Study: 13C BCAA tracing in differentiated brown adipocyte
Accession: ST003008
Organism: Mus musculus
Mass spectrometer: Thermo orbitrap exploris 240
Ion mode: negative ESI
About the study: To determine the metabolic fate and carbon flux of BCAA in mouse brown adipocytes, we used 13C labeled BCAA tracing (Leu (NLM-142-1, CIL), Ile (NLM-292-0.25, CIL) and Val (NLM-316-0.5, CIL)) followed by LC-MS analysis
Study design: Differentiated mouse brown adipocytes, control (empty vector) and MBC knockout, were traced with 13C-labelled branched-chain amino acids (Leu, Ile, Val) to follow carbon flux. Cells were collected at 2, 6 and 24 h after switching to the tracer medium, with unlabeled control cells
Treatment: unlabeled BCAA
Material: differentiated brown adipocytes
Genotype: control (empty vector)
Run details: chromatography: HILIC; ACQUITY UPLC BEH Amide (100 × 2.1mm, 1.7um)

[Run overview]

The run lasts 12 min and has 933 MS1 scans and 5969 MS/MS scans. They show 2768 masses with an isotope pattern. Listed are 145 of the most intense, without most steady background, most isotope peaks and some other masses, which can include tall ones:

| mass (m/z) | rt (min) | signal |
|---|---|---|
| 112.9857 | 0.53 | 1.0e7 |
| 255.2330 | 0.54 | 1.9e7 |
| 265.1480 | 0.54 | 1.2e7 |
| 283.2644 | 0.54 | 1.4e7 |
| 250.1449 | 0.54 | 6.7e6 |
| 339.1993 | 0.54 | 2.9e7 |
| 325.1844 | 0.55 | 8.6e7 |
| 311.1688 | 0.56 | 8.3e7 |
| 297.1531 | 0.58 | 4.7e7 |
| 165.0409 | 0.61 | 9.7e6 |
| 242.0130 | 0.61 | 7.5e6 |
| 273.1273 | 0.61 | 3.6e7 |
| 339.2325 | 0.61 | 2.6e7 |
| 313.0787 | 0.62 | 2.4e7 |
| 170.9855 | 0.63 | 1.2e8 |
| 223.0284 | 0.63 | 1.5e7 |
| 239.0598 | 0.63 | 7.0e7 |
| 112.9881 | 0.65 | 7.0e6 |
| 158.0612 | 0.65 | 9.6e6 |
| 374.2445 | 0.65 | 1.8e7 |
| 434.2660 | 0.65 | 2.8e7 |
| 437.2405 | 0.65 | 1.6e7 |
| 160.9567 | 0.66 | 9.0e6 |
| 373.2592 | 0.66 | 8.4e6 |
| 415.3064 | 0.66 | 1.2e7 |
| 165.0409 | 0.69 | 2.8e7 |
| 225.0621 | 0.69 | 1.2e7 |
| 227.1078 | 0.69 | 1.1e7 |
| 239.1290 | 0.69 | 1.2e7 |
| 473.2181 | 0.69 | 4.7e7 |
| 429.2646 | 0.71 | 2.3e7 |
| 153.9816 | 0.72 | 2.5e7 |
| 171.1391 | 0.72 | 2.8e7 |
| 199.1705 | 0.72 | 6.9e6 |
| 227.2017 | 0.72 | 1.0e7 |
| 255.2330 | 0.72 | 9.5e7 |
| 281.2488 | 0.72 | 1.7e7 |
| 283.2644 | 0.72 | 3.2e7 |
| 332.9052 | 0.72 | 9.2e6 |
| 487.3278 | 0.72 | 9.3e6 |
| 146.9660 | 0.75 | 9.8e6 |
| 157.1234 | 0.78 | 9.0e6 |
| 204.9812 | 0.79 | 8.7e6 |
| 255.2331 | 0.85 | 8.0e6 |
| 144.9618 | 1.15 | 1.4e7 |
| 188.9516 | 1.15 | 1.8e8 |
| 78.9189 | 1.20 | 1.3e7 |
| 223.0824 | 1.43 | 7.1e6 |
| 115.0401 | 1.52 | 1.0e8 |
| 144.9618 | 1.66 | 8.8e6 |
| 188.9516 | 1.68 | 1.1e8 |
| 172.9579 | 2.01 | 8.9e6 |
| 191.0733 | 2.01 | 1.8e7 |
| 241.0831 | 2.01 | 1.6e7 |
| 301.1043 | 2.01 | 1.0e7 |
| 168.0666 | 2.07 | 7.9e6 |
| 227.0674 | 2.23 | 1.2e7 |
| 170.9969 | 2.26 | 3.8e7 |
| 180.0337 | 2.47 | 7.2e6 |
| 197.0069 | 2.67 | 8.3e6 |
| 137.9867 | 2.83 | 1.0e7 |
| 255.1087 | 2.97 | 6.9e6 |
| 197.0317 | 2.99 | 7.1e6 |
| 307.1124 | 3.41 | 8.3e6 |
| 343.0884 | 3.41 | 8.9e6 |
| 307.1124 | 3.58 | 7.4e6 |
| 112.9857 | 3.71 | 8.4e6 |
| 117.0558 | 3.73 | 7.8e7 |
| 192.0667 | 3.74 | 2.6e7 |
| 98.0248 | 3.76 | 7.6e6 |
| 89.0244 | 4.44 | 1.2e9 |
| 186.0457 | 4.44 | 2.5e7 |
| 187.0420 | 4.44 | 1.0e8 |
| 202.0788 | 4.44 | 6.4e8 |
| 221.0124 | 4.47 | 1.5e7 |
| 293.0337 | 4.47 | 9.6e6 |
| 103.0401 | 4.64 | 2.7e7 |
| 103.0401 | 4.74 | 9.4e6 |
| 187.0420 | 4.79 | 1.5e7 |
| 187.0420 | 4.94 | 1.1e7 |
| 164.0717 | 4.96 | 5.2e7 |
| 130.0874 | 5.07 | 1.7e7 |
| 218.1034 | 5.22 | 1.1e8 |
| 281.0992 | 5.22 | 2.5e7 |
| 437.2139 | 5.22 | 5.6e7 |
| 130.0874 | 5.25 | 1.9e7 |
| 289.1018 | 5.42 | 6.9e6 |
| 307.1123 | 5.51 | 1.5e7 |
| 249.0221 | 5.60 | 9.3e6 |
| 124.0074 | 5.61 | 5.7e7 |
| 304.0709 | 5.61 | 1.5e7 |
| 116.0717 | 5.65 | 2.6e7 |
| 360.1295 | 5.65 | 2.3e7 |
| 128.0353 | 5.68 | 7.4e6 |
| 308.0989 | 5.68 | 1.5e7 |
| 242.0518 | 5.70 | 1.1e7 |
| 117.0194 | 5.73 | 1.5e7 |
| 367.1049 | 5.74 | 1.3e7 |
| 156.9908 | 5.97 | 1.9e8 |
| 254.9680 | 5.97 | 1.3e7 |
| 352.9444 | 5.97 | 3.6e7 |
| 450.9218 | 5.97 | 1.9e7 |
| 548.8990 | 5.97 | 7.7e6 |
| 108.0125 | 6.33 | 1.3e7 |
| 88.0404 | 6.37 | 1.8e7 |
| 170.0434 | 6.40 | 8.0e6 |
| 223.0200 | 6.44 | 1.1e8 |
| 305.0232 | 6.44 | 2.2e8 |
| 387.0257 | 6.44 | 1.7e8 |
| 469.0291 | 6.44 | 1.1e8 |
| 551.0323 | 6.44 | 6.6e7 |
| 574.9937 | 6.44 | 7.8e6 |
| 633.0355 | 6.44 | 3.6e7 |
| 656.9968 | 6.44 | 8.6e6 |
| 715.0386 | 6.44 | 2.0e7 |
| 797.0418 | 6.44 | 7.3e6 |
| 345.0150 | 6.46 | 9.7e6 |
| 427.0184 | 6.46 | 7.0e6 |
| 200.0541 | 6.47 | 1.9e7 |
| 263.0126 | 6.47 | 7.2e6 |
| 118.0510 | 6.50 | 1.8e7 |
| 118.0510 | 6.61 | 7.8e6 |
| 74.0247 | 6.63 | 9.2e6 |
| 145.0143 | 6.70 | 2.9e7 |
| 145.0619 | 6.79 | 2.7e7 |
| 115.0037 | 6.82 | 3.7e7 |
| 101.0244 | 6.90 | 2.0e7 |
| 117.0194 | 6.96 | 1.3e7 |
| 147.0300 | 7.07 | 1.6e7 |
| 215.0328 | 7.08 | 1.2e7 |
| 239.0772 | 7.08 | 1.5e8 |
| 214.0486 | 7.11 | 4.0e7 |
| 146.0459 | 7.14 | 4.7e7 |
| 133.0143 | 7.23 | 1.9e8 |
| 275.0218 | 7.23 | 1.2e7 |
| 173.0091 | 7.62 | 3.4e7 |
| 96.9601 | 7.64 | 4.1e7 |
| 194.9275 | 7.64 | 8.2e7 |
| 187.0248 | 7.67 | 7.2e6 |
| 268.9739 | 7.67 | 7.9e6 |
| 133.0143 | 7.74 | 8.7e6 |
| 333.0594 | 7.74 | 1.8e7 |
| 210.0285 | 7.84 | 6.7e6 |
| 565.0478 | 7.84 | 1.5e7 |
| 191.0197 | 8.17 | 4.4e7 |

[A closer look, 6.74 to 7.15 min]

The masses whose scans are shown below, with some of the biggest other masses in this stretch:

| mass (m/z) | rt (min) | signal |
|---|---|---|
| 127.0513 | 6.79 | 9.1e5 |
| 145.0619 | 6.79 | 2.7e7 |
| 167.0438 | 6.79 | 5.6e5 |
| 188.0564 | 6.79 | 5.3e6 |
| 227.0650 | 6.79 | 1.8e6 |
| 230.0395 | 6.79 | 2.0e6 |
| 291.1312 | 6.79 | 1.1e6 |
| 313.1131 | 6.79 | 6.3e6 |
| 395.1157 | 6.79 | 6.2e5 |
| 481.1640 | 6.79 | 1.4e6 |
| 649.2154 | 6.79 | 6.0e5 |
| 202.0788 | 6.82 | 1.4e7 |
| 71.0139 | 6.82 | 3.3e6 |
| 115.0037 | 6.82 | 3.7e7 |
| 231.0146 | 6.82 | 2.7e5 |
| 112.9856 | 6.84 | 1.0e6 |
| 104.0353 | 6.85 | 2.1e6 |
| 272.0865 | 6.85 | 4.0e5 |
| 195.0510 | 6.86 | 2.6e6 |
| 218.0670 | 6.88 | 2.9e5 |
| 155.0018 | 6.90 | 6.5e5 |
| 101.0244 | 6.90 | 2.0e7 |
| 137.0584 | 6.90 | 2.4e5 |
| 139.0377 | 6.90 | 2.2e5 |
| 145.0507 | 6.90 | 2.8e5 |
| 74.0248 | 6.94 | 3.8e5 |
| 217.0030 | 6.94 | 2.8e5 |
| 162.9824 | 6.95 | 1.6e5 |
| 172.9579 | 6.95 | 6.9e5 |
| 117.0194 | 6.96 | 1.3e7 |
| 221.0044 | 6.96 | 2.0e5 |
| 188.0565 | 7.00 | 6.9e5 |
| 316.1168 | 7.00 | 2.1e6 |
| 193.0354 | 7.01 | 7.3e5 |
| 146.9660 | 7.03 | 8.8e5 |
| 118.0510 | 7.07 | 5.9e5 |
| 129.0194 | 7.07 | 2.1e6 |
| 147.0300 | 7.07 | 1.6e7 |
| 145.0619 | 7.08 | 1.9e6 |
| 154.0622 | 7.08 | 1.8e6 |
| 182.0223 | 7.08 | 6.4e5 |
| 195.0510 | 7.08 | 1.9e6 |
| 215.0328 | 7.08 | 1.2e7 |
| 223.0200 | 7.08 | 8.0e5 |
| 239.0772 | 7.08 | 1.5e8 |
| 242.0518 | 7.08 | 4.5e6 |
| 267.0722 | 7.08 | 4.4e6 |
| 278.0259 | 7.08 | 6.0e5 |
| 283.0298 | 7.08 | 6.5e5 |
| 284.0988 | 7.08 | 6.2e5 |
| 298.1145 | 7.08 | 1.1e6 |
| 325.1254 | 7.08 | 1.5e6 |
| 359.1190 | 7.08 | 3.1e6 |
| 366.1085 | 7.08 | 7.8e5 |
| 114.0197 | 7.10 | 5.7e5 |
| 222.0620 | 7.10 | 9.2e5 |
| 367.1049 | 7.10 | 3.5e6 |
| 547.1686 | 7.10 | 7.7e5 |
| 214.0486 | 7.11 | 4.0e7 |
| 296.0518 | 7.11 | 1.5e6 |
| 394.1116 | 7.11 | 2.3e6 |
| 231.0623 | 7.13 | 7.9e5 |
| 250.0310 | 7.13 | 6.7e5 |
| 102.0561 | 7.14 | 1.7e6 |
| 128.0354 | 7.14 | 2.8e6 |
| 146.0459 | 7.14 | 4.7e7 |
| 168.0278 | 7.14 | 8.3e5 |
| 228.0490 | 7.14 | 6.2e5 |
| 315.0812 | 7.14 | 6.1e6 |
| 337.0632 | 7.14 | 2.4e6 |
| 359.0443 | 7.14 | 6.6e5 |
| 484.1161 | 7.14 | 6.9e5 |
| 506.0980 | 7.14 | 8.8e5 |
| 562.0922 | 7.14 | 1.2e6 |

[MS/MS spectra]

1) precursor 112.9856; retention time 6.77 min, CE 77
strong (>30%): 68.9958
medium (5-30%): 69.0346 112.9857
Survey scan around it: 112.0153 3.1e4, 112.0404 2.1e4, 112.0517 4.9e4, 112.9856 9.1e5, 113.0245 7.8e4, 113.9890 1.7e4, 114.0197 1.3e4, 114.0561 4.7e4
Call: Likely Trifluoroacetic acid, O=C(O)C(F)(F)F (C2HF3O2, [M-H]-). Confidence 0.82. Class: Carboxylic acids and derivatives.
Assigned peaks:
112.9857: C2F3O2- precursor
68.9958: CF3-
Chance of each structure for C2HF3O2 [M-H]-:
Trifluoroacetic acid, O=C(O)C(F)(F)F, p=0.82
other, p=0.18

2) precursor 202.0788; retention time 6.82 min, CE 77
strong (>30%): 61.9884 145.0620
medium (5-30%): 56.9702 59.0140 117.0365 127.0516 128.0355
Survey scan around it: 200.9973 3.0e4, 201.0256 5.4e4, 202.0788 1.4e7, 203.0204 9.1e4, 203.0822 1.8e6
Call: Low-mass fragments fit 127.0516 C5H7N2O2-.

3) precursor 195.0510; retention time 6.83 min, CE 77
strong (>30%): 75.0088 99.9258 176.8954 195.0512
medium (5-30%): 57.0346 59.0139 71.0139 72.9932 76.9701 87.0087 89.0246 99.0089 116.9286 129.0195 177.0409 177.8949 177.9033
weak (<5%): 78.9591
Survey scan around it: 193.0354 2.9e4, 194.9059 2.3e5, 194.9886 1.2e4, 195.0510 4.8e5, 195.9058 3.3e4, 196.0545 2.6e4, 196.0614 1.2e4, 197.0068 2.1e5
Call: Likely Gluconic acid, O=C(O)C(O)C(O)C(O)C(O)CO or a close isomer (C6H12O7, [M-H]-). Confidence 0.82. Class: Organooxygen compounds. This scan alone may not settle the call.
Assigned peaks:
195.0512: C6H11O7- precursor
177.0409: C6H9O6-
129.0195: C5H5O4-
99.0089: C4H3O3-
89.0246: C3H5O3-
87.0087: C3H3O3-
75.0088: C2H3O3-
72.9932: C2HO3-
71.0139: C3H3O2-
59.0139: C2H3O2-
57.0346: C3H5O-

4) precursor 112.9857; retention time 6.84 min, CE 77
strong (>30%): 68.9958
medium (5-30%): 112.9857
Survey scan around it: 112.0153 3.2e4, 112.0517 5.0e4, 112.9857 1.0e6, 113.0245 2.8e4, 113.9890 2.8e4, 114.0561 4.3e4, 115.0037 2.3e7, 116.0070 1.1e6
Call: Likely Trifluoroacetic acid, O=C(O)C(F)(F)F (C2HF3O2, [M-H]-). Confidence 0.82. Class: Carboxylic acids and derivatives.
Assigned peaks:
112.9857: C2F3O2- precursor
68.9958: CF3-
Chance of each structure for C2HF3O2 [M-H]-:
Trifluoroacetic acid, O=C(O)C(F)(F)F, p=0.82
other, p=0.18

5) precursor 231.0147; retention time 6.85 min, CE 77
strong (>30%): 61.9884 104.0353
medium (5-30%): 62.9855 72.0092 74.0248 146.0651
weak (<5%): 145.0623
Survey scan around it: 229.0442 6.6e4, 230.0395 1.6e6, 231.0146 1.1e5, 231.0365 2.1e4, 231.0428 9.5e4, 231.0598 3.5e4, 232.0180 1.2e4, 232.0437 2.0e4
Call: Ion formula C8H7O8-; adduct and structure open. Another ion of the same compound would help confirm this. Some main peaks are unassigned, so the spectrum may be mixed. The spectrum may be mixed.

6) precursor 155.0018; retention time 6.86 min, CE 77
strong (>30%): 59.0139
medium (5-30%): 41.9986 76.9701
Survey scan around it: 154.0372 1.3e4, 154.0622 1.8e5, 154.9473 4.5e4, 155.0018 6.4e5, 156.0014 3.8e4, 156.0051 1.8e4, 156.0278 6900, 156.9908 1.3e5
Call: Tentative formulas, best first: C3H7O5S- 0.82. The first would be C3H8O5S as [M-H]-. Assuming C3H7O5S-: fragments: 76.9701 CHO2S-, 59.0139 C2H3O2-.

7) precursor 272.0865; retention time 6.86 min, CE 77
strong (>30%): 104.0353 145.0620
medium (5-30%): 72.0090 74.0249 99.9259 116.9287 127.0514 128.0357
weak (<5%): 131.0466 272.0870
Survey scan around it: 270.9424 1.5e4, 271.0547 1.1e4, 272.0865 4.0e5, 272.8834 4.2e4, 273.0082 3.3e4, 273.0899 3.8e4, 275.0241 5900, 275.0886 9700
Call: Low-mass fragments fit 145.0620 C5H9N2O3-, 128.0357 C5H6NO3-, 127.0514 C5H7N2O2-, 104.0353 C3H6NO3-, 74.0249 C2H4NO2-, 72.0090 C2H2NO2-.

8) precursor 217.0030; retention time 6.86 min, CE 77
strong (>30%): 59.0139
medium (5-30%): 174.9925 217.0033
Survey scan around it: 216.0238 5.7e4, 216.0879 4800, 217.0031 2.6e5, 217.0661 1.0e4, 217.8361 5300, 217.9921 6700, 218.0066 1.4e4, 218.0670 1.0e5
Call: Precursor loses C2H2O to 174.9925. Low-mass fragments fit 59.0139 C2H3O2-. Tentative formulas, best first: C4H11O6P2- 0.14.

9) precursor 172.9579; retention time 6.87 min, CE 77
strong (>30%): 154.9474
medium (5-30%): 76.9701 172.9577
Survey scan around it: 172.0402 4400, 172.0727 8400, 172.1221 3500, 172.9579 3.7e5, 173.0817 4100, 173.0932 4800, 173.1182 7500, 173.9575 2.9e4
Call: Reads as inorganic or metal-containing ion. Confidence 0.80.

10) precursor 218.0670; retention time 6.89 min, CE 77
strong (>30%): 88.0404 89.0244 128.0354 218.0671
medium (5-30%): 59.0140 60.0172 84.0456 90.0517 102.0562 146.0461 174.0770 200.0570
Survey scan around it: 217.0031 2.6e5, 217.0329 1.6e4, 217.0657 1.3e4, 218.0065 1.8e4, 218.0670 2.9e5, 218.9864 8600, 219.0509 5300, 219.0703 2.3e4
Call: Ion formula C8H12NO6-; adduct and structure open. Confidence 0.98.
Assigned peaks:
218.0671: C8H12NO6- precursor
200.0570: C8H10NO5-
174.0770: C7H12NO4-
146.0461: C5H8NO4-
128.0354: C5H6NO3-
102.0562: C4H8NO2-
89.0244: C3H5O3-
88.0404: C3H6NO2-
84.0456: C4H6NO-
59.0140: C2H3O2-

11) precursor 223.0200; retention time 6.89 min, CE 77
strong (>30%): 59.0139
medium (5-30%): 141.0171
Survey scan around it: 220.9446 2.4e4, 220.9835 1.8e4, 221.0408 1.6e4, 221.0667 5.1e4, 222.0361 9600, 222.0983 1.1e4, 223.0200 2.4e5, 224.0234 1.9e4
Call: Reads as salt cluster ion (C6H9O6Na2-). This scan alone may not settle the call. Confidence 0.95.

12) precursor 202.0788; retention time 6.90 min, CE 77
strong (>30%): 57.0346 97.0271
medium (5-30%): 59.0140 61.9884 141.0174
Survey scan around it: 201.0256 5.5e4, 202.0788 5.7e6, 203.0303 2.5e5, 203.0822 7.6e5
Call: Unassigned.

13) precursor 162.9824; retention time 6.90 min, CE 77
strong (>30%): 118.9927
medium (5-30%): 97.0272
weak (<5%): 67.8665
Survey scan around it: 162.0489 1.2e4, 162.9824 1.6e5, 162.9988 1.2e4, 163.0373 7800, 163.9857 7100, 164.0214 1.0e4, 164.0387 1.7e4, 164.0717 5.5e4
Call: Likely PFPrA, O=C(O)C(F)(F)C(F)(F)F (C3HF5O2, [M-H]-). This scan alone may not settle the call. Confidence 0.81.
Assigned peaks:
118.9927: C2F5-
Chance of each structure for C3HF5O2 [M-H]-:
PFPrA, O=C(O)C(F)(F)C(F)(F)F, p=0.81
other, p=0.19

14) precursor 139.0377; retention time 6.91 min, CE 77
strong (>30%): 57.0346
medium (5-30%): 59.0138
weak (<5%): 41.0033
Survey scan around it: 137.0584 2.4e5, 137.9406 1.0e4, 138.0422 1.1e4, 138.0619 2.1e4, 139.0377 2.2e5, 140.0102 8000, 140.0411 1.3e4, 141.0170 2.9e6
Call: Ion formula C5H8NaO3-; adduct and structure open. Another ion of the same compound would help confirm this. Confidence 0.90.
Assigned peaks:
59.0138: C2H3O2-
57.0346: C3H5O-
41.0033: C2HO-

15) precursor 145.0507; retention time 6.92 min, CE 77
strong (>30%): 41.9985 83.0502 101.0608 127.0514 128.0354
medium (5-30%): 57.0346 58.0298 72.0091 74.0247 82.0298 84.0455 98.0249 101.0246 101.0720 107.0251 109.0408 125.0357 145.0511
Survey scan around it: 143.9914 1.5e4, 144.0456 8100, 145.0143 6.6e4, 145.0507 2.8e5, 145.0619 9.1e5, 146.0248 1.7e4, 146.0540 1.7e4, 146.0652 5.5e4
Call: Ion formula C6H9O4-; adduct and structure open. Some main peaks are unassigned, so the spectrum may be mixed. The spectrum may be mixed.

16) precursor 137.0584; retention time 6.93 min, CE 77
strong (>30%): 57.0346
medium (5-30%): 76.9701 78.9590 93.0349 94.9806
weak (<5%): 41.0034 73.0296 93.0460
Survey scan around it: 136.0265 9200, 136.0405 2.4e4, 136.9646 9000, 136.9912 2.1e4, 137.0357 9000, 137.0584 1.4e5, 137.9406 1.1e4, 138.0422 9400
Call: Low-mass fragments fit 93.0349 C6H5O-, 57.0346 C3H5O-.

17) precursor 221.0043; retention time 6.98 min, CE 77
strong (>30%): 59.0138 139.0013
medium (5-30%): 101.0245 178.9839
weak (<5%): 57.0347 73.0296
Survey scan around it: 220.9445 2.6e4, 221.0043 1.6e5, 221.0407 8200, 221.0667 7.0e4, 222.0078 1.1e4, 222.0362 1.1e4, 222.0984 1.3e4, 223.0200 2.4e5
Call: No annotation.

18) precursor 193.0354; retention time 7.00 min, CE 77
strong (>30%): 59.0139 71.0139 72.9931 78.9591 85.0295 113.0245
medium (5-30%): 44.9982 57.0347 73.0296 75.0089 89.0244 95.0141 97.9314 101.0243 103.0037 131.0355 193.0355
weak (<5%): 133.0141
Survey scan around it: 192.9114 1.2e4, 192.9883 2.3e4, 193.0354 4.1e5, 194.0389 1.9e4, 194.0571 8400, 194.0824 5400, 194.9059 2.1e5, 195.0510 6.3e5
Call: Ion formula C6H9O7-; adduct and structure open. Confidence 1.00. Class: Organooxygen compounds.
Assigned peaks:
193.0355: C6H9O7- precursor
133.0141: C4H5O5-
131.0355: C5H7O4-
113.0245: C5H5O3-
103.0037: C3H3O4-
101.0243: C4H5O3-
95.0141: C5H3O2-
89.0244: C3H5O3-
85.0295: C4H5O2-
75.0089: C2H3O3-
73.0296: C3H5O2-
72.9931: C2HO3-
71.0139: C3H3O2-
59.0139: C2H3O2-
57.0347: C3H5O-
44.9982: CHO2-

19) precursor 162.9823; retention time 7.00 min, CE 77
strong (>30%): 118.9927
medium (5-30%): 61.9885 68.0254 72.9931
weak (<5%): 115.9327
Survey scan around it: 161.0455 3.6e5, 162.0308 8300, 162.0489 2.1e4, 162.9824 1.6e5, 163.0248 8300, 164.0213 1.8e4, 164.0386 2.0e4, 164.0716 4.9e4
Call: Likely PFPrA, O=C(O)C(F)(F)C(F)(F)F or a close isomer (C3HF5O2, [M-H]-). Confidence 0.85.
Assigned peaks:
118.9927: C2F5-
Chance of each structure for C3HF5O2 [M-H]-:
PFPrA, O=C(O)C(F)(F)C(F)(F)F, p=0.43
other, p=0.57

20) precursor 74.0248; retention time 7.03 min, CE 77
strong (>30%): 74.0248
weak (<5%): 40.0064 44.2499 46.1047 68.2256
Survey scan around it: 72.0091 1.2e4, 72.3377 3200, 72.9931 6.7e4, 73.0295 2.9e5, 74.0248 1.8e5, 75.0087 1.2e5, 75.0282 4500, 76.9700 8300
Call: Ion formula C2H4NO2-; adduct and structure open. This scan alone may not settle the call.

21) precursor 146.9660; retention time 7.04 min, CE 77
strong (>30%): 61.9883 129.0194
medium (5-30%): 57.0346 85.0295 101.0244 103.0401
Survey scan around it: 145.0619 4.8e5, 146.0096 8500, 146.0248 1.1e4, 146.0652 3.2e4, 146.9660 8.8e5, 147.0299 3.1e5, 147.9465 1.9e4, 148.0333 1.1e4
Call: No annotation.

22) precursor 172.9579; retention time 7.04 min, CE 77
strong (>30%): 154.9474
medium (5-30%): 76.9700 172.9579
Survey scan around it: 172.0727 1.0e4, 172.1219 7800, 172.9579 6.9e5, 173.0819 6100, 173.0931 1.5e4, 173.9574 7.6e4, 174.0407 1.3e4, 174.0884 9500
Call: Reads as inorganic or metal-containing ion. Confidence 0.80.

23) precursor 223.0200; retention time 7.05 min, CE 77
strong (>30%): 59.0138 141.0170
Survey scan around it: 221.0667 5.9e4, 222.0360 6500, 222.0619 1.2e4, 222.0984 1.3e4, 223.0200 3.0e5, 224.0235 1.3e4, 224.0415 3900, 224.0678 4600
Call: Reads as salt cluster ion (C6H9O6Na2-). Confidence 0.97.

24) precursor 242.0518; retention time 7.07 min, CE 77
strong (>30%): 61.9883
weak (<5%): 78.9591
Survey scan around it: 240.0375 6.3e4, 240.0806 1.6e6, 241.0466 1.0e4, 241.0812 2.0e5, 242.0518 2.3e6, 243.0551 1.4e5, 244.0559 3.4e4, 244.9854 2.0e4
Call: Best ion formula, uncertain: C6H12NO9-. Confidence 0.70.

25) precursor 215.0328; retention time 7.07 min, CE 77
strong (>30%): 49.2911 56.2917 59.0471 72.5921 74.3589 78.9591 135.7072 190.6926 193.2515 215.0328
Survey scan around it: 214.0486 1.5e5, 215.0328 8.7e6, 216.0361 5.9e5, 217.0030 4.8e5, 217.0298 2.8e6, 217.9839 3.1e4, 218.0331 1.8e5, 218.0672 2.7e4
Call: Ion formula C5H12O7P-; adduct and structure open. This scan alone may not settle the call. Some main peaks are unassigned, so the spectrum may be mixed.

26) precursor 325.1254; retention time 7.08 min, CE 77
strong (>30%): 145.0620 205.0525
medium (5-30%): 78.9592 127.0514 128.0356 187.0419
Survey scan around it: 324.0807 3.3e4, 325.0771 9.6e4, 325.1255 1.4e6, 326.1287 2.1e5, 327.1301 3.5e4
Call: Precursor loses C6H12O6 to 145.0620. Low-mass fragments fit 145.0620 C5H9N2O3-, 128.0356 C5H6NO3-, 127.0514 C5H7N2O2-.

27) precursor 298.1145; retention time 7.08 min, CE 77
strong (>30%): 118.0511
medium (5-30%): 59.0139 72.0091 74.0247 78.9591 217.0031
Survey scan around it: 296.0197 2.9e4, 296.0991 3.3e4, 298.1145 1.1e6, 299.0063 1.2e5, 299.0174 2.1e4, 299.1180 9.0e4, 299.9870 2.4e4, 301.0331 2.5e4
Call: Ion formula C10H20NO9-; adduct and structure open. Confidence 0.99.
Assigned peaks:
118.0511: C4H8NO3-
74.0247: C2H4NO2-
72.0091: C2H2NO2-
59.0139: C2H3O2-

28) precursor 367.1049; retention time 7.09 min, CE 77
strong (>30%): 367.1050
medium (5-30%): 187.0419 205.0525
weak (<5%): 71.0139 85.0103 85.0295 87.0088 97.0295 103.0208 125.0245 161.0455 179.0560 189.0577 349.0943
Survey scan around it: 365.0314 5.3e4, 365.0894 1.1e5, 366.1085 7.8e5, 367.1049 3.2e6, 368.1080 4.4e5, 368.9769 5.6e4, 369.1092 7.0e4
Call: Precursor loses C6H10O5 to 205.0525, C6H12O6 to 187.0419. Low-mass fragments fit 161.0455 C6H9O5-, 125.0245 C6H5O3-, 97.0295 C5H5O2-, 87.0088 C3H3O3-, 85.0295 C4H5O2-, 71.0139 C3H3O2-.

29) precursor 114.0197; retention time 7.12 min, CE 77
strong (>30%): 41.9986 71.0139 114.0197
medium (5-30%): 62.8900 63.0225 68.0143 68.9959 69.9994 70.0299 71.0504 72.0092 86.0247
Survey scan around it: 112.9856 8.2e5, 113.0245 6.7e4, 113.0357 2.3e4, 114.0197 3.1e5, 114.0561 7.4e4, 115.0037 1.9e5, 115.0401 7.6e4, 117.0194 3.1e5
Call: Ion formula C4H4NO3-; adduct and structure open. Confidence 1.00.
Assigned peaks:
114.0197: C4H4NO3- precursor
86.0247: C3H4NO2-
72.0092: C2H2NO2-
71.0139: C3H3O2-
70.0299: C3H4NO-
68.0143: C3H2NO-
41.9986: CNO-

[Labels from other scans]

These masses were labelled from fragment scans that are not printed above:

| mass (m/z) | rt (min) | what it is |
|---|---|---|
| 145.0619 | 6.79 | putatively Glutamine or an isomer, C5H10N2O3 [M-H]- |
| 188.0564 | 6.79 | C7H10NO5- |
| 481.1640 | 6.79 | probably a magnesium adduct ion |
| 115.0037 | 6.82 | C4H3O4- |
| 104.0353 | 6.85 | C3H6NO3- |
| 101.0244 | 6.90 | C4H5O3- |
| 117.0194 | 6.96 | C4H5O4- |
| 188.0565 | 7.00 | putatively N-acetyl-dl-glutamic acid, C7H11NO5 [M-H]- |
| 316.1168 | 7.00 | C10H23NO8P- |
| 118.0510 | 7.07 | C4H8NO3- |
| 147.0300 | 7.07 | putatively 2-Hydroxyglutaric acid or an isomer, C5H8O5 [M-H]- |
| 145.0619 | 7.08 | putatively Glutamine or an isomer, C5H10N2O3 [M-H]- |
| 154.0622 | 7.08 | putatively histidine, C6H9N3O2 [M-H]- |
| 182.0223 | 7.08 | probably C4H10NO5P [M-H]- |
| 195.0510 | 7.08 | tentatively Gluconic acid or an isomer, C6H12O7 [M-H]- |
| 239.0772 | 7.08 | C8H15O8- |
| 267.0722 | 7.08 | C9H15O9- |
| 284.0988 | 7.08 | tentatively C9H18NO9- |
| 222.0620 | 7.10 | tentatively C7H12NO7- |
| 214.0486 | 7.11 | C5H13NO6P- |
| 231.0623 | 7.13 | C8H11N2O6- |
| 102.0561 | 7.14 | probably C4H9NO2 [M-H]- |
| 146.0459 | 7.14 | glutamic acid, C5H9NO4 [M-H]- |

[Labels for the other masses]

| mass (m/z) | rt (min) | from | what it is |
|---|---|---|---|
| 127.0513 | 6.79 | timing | probably [M-H-H2O]- of the molecule that gives 145.0619 (putatively Glutamine or an isomer) |
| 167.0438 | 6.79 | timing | probably [M+Na-2H]- of the molecule that gives 145.0619 (putatively Glutamine or an isomer) |
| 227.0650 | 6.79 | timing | probably [M-H+CH3COONa]- of the molecule that gives 145.0619 (putatively Glutamine or an isomer) |
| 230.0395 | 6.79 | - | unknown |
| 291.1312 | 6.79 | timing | probably [2M-H]- of the molecule that gives 145.0619 (putatively Glutamine or an isomer) |
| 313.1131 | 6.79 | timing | probably [2M+Na-2H]- of the molecule that gives 145.0619 (putatively Glutamine or an isomer) |
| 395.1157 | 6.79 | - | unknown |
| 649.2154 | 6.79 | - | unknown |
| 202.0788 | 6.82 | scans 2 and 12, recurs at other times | unknown (perhaps background, or a peak's tail) |
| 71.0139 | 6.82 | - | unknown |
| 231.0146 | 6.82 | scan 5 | probably C8H7O8- (the spectrum may be mixed) |
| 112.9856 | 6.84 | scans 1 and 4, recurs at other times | likely Trifluoroacetic acid, C2HF3O2 [M-H]-, usually a lab contaminant (perhaps background, or a peak's tail) |
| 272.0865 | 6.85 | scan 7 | unknown |
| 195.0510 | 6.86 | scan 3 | likely Gluconic acid or an isomer, C6H12O7 [M-H]- |
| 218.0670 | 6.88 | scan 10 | C8H12NO6- |
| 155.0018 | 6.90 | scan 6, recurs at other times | unknown (perhaps background, or a peak's tail) |
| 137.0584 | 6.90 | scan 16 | unknown |
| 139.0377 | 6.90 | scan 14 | probably C5H8NaO3- |
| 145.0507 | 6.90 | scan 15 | probably C6H9O4- (the spectrum may be mixed) |
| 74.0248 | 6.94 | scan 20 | probably C2H4NO2- |
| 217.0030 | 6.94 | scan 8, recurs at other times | unknown (perhaps background, or a peak's tail) |
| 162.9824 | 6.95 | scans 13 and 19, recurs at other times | likely PFPrA, C3HF5O2 [M-H]- (perhaps background, or a peak's tail) |
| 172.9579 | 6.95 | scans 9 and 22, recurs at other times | probably an inorganic or metal-containing ion (perhaps background, or a peak's tail) |
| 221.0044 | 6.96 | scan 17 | unknown |
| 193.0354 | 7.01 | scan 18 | C6H9O7- |
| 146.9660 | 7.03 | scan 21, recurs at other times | unknown (perhaps background, or a peak's tail) |
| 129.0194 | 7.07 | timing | probably [M-H-H2O]- of the molecule that gives 147.0300 (putatively 2-Hydroxyglutaric acid or an isomer) |
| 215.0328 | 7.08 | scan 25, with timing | probably C5H12O7P- (the spectrum may be mixed), though it may just be [M+Cl]- of the molecule that gives 239.0772 (C6H12O6) |
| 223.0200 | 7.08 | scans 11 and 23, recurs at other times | probably a salt cluster ion (perhaps background, or a peak's tail) |
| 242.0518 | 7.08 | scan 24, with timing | probably [M+NO3]- of the molecule that gives 239.0772 (C6H12O6) |
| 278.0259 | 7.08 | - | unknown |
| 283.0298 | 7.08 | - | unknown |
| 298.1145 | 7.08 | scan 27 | C10H20NO9- |
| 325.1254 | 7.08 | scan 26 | unknown |
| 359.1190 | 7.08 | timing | probably [2M-H]- of the molecule that gives 239.0772 (C6H12O6) |
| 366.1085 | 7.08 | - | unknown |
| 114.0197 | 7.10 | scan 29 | C4H4NO3- |
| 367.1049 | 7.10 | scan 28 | unknown |
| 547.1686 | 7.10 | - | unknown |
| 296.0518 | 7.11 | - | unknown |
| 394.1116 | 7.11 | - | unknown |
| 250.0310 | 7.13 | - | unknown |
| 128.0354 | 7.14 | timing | probably [M-H-H2O]- of the molecule that gives 146.0459 (glutamic acid) |
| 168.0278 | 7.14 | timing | probably [M+Na-2H]- of the molecule that gives 146.0459 (glutamic acid) |
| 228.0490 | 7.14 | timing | probably [M-H+CH3COONa]- of the molecule that gives 146.0459 (glutamic acid) |
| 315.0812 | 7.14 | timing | probably [2M+Na-2H]- of the molecule that gives 146.0459 (glutamic acid) |
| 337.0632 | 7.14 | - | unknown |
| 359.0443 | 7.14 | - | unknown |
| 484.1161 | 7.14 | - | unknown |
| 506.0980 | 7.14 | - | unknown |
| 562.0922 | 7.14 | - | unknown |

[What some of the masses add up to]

- At 6.79 min, 6 masses probably come from one molecule, putatively Glutamine or an isomer (C5H10N2O3): 145.0619 [M-H]-, 167.0438 [M+Na-2H]-, 227.0650 [M-H+CH3COONa]-, 127.0513 [M-H-H2O]-, 291.1312 [2M-H]- and 313.1131 [2M+Na-2H]-.
- At 7.07 min, 2 masses probably come from one molecule, putatively 2-Hydroxyglutaric acid or an isomer (C5H8O5): 147.0300 [M-H]- and 129.0194 [M-H-H2O]-.
- At 7.08 min, 3 masses probably come from one molecule, C6H12O6: 239.0772 [M+CH3COO]-, 242.0518 [M+NO3]- and 359.1190 [2M-H]-.
- At 7.14 min, 5 masses probably come from one molecule, glutamic acid (C5H9NO4): 146.0459 [M-H]-, 168.0278 [M+Na-2H]-, 228.0490 [M-H+CH3COONa]-, 128.0354 [M-H-H2O]- and 315.0812 [2M+Na-2H]-.